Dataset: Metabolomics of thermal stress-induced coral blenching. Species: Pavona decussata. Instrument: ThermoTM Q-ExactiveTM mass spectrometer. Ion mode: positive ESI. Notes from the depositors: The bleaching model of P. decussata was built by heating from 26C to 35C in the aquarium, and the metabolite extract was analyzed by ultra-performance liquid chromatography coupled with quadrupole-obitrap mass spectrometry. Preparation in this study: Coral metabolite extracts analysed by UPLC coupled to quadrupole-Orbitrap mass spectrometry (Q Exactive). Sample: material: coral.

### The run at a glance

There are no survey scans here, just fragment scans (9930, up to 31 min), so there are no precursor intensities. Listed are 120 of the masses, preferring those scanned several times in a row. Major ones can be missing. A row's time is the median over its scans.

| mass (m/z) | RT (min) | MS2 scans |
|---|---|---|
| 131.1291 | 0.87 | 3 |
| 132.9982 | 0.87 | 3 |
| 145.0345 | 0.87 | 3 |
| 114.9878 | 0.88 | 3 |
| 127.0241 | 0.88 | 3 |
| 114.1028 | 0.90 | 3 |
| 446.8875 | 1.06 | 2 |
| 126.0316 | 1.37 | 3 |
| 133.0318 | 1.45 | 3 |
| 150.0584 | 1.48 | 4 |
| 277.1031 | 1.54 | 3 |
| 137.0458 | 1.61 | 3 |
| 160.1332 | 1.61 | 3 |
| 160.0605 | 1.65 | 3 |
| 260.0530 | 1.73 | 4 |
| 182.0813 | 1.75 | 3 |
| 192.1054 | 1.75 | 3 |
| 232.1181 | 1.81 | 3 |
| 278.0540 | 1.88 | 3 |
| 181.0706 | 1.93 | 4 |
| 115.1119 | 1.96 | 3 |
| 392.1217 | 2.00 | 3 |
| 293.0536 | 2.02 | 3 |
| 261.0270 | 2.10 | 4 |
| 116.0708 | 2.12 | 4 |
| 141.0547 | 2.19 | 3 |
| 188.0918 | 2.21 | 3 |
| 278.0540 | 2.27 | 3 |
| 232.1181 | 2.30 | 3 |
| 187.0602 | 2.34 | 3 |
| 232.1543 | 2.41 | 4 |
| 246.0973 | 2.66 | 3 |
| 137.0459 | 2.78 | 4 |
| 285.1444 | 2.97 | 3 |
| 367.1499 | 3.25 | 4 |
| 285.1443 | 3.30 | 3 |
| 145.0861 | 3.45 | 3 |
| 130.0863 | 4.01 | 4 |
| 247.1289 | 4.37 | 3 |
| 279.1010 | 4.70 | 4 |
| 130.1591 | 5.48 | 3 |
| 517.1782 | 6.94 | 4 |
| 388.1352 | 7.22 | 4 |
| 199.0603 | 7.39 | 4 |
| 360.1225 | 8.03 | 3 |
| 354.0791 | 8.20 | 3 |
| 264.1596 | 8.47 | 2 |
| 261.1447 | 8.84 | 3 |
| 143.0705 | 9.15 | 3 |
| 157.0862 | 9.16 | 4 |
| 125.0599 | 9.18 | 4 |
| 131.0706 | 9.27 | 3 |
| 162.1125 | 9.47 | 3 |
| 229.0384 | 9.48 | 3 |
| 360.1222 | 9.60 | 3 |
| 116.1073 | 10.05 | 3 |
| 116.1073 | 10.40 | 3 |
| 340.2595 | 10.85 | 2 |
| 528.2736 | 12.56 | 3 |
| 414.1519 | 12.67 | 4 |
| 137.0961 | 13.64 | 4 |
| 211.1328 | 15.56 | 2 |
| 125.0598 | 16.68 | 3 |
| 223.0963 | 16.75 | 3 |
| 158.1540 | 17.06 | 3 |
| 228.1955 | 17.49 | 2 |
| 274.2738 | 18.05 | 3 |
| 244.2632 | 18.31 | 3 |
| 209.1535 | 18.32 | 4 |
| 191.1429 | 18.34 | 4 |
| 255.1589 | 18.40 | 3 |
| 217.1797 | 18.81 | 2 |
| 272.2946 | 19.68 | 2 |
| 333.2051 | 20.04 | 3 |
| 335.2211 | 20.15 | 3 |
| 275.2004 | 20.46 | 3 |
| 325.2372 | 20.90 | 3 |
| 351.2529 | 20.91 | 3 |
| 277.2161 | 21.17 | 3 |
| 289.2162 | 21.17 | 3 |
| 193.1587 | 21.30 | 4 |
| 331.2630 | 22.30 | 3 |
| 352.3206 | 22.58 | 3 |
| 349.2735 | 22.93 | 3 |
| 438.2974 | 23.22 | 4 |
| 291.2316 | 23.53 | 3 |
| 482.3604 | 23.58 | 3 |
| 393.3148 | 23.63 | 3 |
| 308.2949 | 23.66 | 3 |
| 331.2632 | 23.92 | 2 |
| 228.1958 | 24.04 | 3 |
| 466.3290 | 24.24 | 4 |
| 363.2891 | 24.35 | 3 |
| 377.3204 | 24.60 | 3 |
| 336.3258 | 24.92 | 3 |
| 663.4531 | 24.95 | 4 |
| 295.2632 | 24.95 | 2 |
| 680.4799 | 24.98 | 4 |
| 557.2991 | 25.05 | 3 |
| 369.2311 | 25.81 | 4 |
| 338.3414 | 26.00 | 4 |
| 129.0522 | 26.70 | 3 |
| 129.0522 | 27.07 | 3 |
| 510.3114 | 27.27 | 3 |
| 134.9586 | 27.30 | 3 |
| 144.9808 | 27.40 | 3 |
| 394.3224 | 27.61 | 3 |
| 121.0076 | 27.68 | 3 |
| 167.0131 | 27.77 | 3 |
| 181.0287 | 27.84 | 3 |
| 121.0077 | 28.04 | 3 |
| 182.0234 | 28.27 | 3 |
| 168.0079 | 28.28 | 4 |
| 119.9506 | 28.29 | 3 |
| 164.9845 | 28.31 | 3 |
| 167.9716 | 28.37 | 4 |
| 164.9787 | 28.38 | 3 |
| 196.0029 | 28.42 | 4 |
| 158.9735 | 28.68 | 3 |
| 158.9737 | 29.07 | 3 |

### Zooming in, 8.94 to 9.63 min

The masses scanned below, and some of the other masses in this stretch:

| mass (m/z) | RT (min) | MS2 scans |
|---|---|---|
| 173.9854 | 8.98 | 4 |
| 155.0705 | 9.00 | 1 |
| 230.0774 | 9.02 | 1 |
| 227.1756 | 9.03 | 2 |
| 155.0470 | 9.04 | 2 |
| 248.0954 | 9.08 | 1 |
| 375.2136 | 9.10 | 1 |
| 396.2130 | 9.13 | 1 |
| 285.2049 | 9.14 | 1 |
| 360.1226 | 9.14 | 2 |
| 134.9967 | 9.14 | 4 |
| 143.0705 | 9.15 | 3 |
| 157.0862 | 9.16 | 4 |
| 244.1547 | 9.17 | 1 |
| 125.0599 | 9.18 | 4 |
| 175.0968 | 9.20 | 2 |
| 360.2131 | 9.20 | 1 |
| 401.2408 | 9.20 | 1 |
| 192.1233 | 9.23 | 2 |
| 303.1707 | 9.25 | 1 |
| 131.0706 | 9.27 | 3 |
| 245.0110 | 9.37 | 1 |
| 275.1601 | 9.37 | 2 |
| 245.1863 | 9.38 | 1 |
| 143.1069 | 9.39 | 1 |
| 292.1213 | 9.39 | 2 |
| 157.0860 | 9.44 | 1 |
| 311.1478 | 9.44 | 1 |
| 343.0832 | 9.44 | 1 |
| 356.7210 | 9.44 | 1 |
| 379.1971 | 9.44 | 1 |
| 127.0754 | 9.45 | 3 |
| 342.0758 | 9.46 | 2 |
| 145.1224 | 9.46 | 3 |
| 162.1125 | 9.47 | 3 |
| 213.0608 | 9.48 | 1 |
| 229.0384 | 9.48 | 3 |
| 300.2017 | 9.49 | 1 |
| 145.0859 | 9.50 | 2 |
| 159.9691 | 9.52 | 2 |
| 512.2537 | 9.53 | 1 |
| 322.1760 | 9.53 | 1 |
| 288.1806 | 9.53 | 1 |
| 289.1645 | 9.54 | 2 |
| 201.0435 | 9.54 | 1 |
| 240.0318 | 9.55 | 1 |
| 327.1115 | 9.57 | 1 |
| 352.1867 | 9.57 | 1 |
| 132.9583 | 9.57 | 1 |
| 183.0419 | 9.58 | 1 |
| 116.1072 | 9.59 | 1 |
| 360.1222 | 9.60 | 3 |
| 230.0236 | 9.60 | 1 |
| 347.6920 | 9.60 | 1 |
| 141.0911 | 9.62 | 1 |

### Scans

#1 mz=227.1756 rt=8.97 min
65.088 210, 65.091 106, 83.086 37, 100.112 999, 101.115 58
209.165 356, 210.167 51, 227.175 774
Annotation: Tentatively 1,8-diazacyclotetradecane-2,7-dione, O=C1CCCCC(=O)NCCCCCCN1 (C12H22N2O2, [M+H]+). (p = 0.61).
Structure candidates for C12H22N2O2 [M+H]+, most likely first: 1,8-diazacyclotetradecane-2,7-dione, O=C1CCCCC(=O)NCCCCCCN1 (0.61); something else (0.39)
Fragment ions: 100.112 C6H14N+; 209.165 C12H21N2O+; 227.175 C12H23N2O2+ precursor

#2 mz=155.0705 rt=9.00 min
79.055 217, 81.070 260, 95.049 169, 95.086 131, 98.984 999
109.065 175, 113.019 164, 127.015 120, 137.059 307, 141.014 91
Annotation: Composition C8H11O3+; not identified further. Some main peaks are unassigned, so the spectrum may be mixed.

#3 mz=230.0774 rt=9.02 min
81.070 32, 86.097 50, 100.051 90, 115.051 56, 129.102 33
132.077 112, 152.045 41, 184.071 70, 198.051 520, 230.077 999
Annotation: Tentative composition C8H12N3O5+. (p = 0.60).
Fragment ions: 81.070 C6H9+; 86.097 C5H12N+; 100.051 C3H6N3O+; 115.051 C4H7N2O2+; 132.077 C4H10N3O2+; 152.045 C6H6N3O2+; 184.071 C7H10N3O3+; 198.051 C7H8N3O4+; 230.077 C8H12N3O5+ precursor

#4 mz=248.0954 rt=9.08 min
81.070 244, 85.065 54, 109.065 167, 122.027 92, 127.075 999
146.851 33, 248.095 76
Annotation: Composition C10H18NO4S+; not identified further. (p = 1.00). Likely class: Carboxylic acids and derivatives.
Fragment ions: 81.070 C6H9+; 85.065 C5H9O+; 109.065 C7H9O+; 122.027 C3H8NO2S+; 127.075 C7H11O2+; 248.095 C10H18NO4S+ precursor

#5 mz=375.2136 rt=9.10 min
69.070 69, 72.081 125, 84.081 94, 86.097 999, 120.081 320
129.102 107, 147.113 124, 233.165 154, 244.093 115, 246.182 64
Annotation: Candidate ion formulas, none certain: C18H27N6O3+, score 0.13. Small ions: 147.113 C6H15N2O2+, 129.102 C6H13N2O+, 120.081 C8H10N+, 86.097 C5H12N+, 84.081 C5H10N+, 72.081 C4H10N+, 69.070 C5H9+. Often a marker: 120.081 (phenylalanine immonium), 86.097 (leucine or isoleucine immonium); isomers are possible.

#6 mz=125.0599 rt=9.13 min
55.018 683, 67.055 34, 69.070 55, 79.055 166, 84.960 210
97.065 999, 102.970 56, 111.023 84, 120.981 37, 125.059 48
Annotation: Composition C7H9O2+; not identified further. (p = 0.94).
Fragment ions: 55.018 C3H3O+; 69.070 C5H9+; 79.055 C6H7+; 97.065 C6H9O+; 125.059 C7H9O2+ precursor

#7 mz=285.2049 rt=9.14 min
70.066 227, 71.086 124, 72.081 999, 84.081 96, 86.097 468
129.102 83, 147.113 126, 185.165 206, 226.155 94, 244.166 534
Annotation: Small ions: 86.097 C5H12N+, 84.081 C5H10N+, 72.081 C4H10N+, 71.086 C5H11+, 70.066 C4H8N+. Often a marker: 86.097 (leucine or isoleucine immonium), 70.066 (proline immonium); isomers are possible.

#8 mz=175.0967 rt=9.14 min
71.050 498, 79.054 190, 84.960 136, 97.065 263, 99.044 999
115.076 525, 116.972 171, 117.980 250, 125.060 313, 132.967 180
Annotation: Composition C8H15O4+; not identified further. (p = 1.00).
Fragment ions: 71.050 C4H7O+; 79.054 C6H7+; 97.065 C6H9O+; 99.044 C5H7O2+; 115.076 C6H11O2+; 125.060 C7H9O2+

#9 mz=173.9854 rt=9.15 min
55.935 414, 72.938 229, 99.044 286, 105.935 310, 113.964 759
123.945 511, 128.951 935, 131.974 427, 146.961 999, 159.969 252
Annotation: Reads as inorganic or metal-containing ion. (p = 0.80)

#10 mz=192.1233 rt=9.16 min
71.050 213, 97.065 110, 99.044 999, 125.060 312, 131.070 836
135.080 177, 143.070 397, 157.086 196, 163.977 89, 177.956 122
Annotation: C8H18NO4+; most likely C8H14O4 as [M+NH4]+. No structure assigned. (p = 0.93).
Structure candidates for C8H14O4 [M+NH4]+, most likely first: methyl 3-(2-methyl-1,3-dioxolan-2-yl)propanoate, COC(=O)CCC1(C)OCCO1 (0.06); methyl 4-[(2S,3S)-3-(hydroxymethyl)oxiran-2-yl]butanoate, COC(=O)CCCC1OC1CO (0.04); something else (0.90)
Fragment ions: 71.050 C4H7O+; 97.065 C6H9O+; 99.044 C5H7O2+; 125.060 C7H9O2+; 131.070 C6H11O3+; 143.070 C7H11O3+; 157.086 C8H13O3+

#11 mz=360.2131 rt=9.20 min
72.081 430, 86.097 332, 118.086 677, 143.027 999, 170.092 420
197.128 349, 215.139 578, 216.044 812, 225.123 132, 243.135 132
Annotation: Tentative composition C16H30N3O6+. The call may need more than this one scan. (p = 0.64).
Fragment ions: 72.081 C4H10N+; 86.097 C5H12N+; 118.086 C5H12NO2+; 170.092 C7H12N3O2+; 197.128 C10H17N2O2+; 215.139 C10H19N2O3+; 225.123 C11H17N2O3+; 243.135 C11H19N2O4+

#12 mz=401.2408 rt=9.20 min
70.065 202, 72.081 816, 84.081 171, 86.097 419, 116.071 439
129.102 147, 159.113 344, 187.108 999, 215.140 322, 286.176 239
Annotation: C18H33N4O6+; most likely C18H32N4O6 as [M+H]+. No structure assigned. (p = 0.96).
Fragment ions: 70.065 C4H8N+; 72.081 C4H10N+; 84.081 C5H10N+; 86.097 C5H12N+; 116.071 C5H10NO2+; 129.102 C6H13N2O+; 159.113 C7H15N2O2+; 187.108 C8H15N2O3+; 215.140 C10H19N2O3+; 286.176 C13H24N3O4+

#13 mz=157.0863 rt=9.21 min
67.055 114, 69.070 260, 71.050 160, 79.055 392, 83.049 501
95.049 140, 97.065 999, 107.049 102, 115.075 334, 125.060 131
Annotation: Appears at about the same time as scan 10, and together they fit one molecule, C8H14O4, as [M+NH4]+ there and [M+H-H2O]+ here. That would make the ion C8H13O3+.
Fragment ions: 67.055 C5H7+; 69.070 C5H9+; 71.050 C4H7O+; 79.055 C6H7+; 83.049 C5H7O+; 95.049 C6H7O+; 97.065 C6H9O+; 107.049 C7H7O+; 115.075 C6H11O2+; 125.060 C7H9O2+

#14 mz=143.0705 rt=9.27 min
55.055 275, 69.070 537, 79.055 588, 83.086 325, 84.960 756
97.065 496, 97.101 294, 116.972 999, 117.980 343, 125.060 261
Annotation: C7H11O3+; most likely C7H10O3 as [M+H]+. No structure assigned. Some main peaks are unassigned, so the spectrum may be mixed.

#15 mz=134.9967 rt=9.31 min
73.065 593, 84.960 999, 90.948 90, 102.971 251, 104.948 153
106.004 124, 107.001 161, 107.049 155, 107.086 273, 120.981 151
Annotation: Reads as metal adduct ion. (p = 0.83)

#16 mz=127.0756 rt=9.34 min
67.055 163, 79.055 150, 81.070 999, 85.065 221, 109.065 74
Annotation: Composition C7H11O2+; not identified further. (p = 1.00).
Fragment ions: 67.055 C5H7+; 79.055 C6H7+; 81.070 C6H9+; 85.065 C5H9O+; 109.065 C7H9O+

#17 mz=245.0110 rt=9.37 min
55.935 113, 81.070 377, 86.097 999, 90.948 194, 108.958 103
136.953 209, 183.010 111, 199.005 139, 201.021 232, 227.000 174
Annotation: Probably not a sample metabolite as such: iron adduct ion, FeC8H13O5+. (p = 0.78)

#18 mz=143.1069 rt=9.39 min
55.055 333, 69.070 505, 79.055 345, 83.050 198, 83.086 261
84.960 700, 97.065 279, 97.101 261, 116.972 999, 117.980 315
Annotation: C8H15O2+; most likely C8H14O2 as [M+H]+. No structure assigned. Some main peaks are unassigned, so the spectrum may be mixed.

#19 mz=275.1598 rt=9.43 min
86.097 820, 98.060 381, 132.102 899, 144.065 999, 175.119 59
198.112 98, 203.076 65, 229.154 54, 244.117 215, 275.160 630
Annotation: C12H23N2O5+; most likely C12H22N2O5 as [M+H]+. No structure assigned. (p = 0.99). Likely class: Carboxylic acids and derivatives.
Structure candidates for C12H22N2O5 [M+H]+, most likely first: CNC(CCC(=O)NC(CC(C)C)C(=O)O)C(=O)O (in silico) (0.17); something else (0.83)
Fragment ions: 86.097 C5H12N+; 98.060 C5H8NO+; 132.102 C6H14NO2+; 144.065 C6H10NO3+; 198.112 C10H16NO3+; 275.160 C12H23N2O5+ precursor

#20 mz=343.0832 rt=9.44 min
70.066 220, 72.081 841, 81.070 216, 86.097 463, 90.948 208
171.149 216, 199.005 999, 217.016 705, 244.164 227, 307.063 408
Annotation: Neutral losses: 2 H2O to 307.063. Small ions: 86.097 C5H12N+, 81.070 C6H9+, 72.081 C4H10N+, 70.066 C4H8N+. Often a marker: 86.097 (leucine or isoleucine immonium), 70.066 (proline immonium); isomers are possible.

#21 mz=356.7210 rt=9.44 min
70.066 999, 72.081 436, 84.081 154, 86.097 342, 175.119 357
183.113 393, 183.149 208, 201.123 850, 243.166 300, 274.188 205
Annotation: Small ions: 86.097 C5H12N+, 84.081 C5H10N+, 72.081 C4H10N+, 70.066 C4H8N+. Often a marker: 86.097 (leucine or isoleucine immonium), 84.081 (lysine or pipecolate immonium), 70.066 (proline immonium); isomers are possible.

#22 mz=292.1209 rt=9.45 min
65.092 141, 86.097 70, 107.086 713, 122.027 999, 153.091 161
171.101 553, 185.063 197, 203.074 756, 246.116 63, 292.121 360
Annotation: C12H22NO5S+; most likely C12H21NO5S as [M+H]+. No structure assigned. (p = 0.96).
Fragment ions: 86.097 C5H12N+; 107.086 C8H11+; 122.027 C3H8NO2S+; 153.091 C9H13O2+; 171.101 C9H15O3+; 185.063 C9H13O2S+; 203.074 C9H15O3S+; 246.116 C11H20NO3S+; 292.121 C12H22NO5S+ precursor

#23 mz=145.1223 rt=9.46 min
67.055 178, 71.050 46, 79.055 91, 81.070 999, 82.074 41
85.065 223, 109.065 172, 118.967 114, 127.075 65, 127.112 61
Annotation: C8H17O2+; most likely C8H16O2 as [M+H]+. No structure assigned. (p = 0.96).
Fragment ions: 67.055 C5H7+; 71.050 C4H7O+; 79.055 C6H7+; 81.070 C6H9+; 85.065 C5H9O+; 127.112 C8H15O+

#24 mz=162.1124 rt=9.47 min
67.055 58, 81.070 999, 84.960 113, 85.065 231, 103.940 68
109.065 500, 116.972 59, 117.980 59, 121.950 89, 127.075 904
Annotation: C7H16NO3+; most likely C7H12O3 as [M+NH4]+. No structure assigned. (p = 0.96).
Structure candidates for C7H12O3 [M+NH4]+, most likely first: 5-(2-hydroxypropyl)oxolan-2-one, CC(O)CC1CCC(=O)O1 (0.23); 4-hydroxy-6,6-dimethyloxan-2-one, CC1(C)CC(O)CC(=O)O1 (0.04); something else (0.73)
Fragment ions: 67.055 C5H7+; 81.070 C6H9+; 85.065 C5H9O+; 109.065 C7H9O+; 127.075 C7H11O2+

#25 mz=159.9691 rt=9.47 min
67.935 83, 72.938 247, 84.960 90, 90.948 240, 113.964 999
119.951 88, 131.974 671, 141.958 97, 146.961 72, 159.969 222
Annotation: Reads as inorganic or metal-containing ion. (p = 0.80)

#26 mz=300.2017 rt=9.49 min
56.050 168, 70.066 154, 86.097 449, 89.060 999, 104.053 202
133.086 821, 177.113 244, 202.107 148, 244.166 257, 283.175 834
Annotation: Composition C12H30NO7+; not identified further. (p = 1.00). Likely class: Organooxygen compounds.
Fragment ions: 89.060 C4H9O2+; 133.086 C6H13O3+; 202.107 C9H16NO4+; 283.175 C12H27O7+

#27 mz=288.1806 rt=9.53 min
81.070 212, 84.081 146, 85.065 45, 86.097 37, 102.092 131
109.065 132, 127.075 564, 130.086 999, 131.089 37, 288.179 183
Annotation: Composition C14H26NO5+; not identified further. (p = 0.98).
Fragment ions: 81.070 C6H9+; 84.081 C5H10N+; 85.065 C5H9O+; 102.092 C5H12NO+; 109.065 C7H9O+; 127.075 C7H11O2+; 130.086 C6H12NO2+; 288.179 C14H26NO5+ precursor

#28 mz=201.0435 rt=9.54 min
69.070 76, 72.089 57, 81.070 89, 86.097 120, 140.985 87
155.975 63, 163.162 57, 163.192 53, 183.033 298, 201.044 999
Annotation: Neutral losses: H2O to 183.033. Small ions: 81.070 C6H9+, 69.070 C5H9+.

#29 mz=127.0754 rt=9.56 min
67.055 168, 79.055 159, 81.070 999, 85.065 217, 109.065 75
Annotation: Composition C7H11O2+; not identified further. (p = 1.00).
Fragment ions: 67.055 C5H7+; 79.055 C6H7+; 81.070 C6H9+; 85.065 C5H9O+; 109.065 C7H9O+

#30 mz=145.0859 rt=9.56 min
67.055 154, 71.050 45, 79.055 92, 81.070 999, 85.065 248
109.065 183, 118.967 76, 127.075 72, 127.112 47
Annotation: Elutes with scan 24, and the two masses fit one molecule, C7H12O3, as [M+NH4]+ there and [M+H]+ here. So this ion is probably C7H13O3+.
Fragment ions: 67.055 C5H7+; 71.050 C4H7O+; 79.055 C6H7+; 81.070 C6H9+; 85.065 C5H9O+; 109.065 C7H9O+; 127.075 C7H11O2+

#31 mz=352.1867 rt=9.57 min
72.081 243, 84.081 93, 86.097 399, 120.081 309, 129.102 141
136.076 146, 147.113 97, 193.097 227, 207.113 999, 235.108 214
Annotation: C17H26N3O5+; most likely C17H25N3O5 as [M+H]+. No structure assigned. (p = 0.96).
Fragment ions: 72.081 C4H10N+; 84.081 C5H10N+; 86.097 C5H12N+; 120.081 C8H10N+; 129.102 C6H13N2O+; 136.076 C8H10NO+; 147.113 C6H15N2O2+; 193.097 C10H13N2O2+; 207.113 C11H15N2O2+; 235.108 C12H15N2O3+

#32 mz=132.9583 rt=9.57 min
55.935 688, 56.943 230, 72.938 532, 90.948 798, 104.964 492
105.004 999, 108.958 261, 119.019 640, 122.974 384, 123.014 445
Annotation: Reads as inorganic or metal-containing ion. A better scan would help confirm this. (p = 0.78)

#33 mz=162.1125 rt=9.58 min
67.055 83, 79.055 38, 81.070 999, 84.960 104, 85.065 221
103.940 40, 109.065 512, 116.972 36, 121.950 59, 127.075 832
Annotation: C7H16NO3+; most likely C7H12O3 as [M+NH4]+. No structure assigned. (p = 0.96).
Structure candidates for C7H12O3 [M+NH4]+, most likely first: 5-(2-hydroxypropyl)oxolan-2-one, CC(O)CC1CCC(=O)O1 (0.23); 4-hydroxy-6,6-dimethyloxan-2-one, CC1(C)CC(O)CC(=O)O1 (0.04); something else (0.73)
Fragment ions: 67.055 C5H7+; 81.070 C6H9+; 85.065 C5H9O+; 109.065 C7H9O+; 127.075 C7H11O2+

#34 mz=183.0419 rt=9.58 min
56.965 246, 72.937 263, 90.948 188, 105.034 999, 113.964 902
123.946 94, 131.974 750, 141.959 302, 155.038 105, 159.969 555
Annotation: No annotation.

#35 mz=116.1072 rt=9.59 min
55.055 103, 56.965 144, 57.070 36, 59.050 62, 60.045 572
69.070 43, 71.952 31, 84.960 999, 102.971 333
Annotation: Tentative composition C6H14NO+. Some main peaks are unassigned, so the spectrum may be mixed.

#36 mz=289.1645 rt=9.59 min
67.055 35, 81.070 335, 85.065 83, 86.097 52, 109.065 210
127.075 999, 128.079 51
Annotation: Appears at about the same time as scan 24, and together they fit one molecule, C7H12O3, as [M+NH4]+ there and [2M+H]+ here. That would make the ion C14H25O6+.
Fragment ions: 81.070 C6H9+; 85.065 C5H9O+; 109.065 C7H9O+; 127.075 C7H11O2+

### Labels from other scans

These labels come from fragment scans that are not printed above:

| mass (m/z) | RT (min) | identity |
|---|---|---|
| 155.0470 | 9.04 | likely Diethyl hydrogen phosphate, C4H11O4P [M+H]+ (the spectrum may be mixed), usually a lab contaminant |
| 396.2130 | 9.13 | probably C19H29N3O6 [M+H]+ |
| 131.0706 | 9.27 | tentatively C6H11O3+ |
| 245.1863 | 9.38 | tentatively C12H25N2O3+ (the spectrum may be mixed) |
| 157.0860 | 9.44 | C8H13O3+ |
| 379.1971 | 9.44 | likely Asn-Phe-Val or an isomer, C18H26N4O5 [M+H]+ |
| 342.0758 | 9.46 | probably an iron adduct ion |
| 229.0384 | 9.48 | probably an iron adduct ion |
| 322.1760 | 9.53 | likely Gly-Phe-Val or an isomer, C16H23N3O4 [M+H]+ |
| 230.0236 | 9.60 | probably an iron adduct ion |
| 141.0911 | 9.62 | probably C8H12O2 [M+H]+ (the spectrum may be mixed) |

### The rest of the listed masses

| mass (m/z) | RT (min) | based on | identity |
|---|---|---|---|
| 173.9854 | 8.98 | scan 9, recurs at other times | probably an inorganic or metal-containing ion (perhaps background, or a peak's tail) |
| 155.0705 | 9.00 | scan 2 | probably C8H11O3+ (the spectrum may be mixed) |
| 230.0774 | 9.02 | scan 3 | tentatively C8H12N3O5+ |
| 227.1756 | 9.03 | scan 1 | tentatively 1,8-diazacyclotetradecane-2,7-dione, C12H22N2O2 [M+H]+, usually a lab contaminant |
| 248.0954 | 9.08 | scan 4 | C10H18NO4S+ |
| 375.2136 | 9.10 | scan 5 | unassigned |
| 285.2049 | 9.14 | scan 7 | unassigned |
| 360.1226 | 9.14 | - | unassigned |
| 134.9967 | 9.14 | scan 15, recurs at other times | probably a metal adduct ion (perhaps background, or a peak's tail) |
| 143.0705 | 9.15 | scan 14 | probably C7H10O3 [M+H]+ (the spectrum may be mixed) |
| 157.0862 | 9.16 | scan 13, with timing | probably [M+H-H2O]+ of the molecule that gives 192.1233 (C8H14O4) |
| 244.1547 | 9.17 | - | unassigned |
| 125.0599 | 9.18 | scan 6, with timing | probably [M+H-H2O]+ of the molecule that gives 143.0705 (C7H10O3) |
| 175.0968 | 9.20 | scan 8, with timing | probably [M+H]+ of the molecule that gives 192.1233 (C8H14O4) |
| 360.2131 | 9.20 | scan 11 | tentatively C16H30N3O6+ |
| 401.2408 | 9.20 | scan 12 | probably C18H32N4O6 [M+H]+ |
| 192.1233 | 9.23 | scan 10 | probably C8H14O4 [M+NH4]+ |
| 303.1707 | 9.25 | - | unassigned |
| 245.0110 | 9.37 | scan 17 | probably an iron adduct ion |
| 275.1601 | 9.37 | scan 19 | probably C12H22N2O5 [M+H]+ |
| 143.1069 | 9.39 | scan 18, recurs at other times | probably C8H14O2 [M+H]+ (the spectrum may be mixed) (perhaps background, or a peak's tail) |
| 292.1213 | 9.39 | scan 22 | probably C12H21NO5S [M+H]+ |
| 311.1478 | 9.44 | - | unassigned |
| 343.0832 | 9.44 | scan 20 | unassigned |
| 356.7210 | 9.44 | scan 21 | unassigned |
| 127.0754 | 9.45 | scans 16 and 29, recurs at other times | C7H11O2+ (perhaps background, or a peak's tail) |
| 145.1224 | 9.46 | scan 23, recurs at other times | probably C8H16O2 [M+H]+ (perhaps background, or a peak's tail) |
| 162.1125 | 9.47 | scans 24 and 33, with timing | probably [M+NH4]+ of the molecule that gives 145.0859 (C7H12O3) |
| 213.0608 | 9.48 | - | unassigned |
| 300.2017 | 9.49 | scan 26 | C12H30NO7+ |
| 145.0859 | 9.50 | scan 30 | probably C7H12O3 [M+H]+ |
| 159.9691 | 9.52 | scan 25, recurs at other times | probably an inorganic or metal-containing ion (perhaps background, or a peak's tail) |
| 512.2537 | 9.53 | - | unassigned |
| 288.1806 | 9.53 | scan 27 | C14H26NO5+ |
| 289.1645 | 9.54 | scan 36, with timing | probably [2M+H]+ of the molecule that gives 145.0859 (C7H12O3) |
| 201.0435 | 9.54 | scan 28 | unassigned |
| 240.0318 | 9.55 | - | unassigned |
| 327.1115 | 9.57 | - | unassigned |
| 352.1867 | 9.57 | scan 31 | probably C17H25N3O5 [M+H]+ |
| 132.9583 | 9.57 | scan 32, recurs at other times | probably an inorganic or metal-containing ion (perhaps background, or a peak's tail) |
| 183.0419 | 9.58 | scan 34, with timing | probably [M+K]+ of the molecule that gives 145.0859 (C7H12O3) |
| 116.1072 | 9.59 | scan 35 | tentatively C6H14NO+ (the spectrum may be mixed) |
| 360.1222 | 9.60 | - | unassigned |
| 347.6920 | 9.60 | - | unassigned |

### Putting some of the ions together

- At 9.15 min, 2 masses probably come from one molecule, C7H10O3: 143.0705 [M+H]+ and 125.0599 [M+H-H2O]+.
- At 9.23 min, 3 masses probably come from one molecule, C8H14O4: 192.1233 [M+NH4]+, 175.0968 [M+H]+ and 157.0862 [M+H-H2O]+.
- At 9.50 min, 4 masses probably come from one molecule, C7H12O3: 145.0859 [M+H]+, 162.1125 [M+NH4]+, 183.0419 [M+K]+ and 289.1645 [2M+H]+.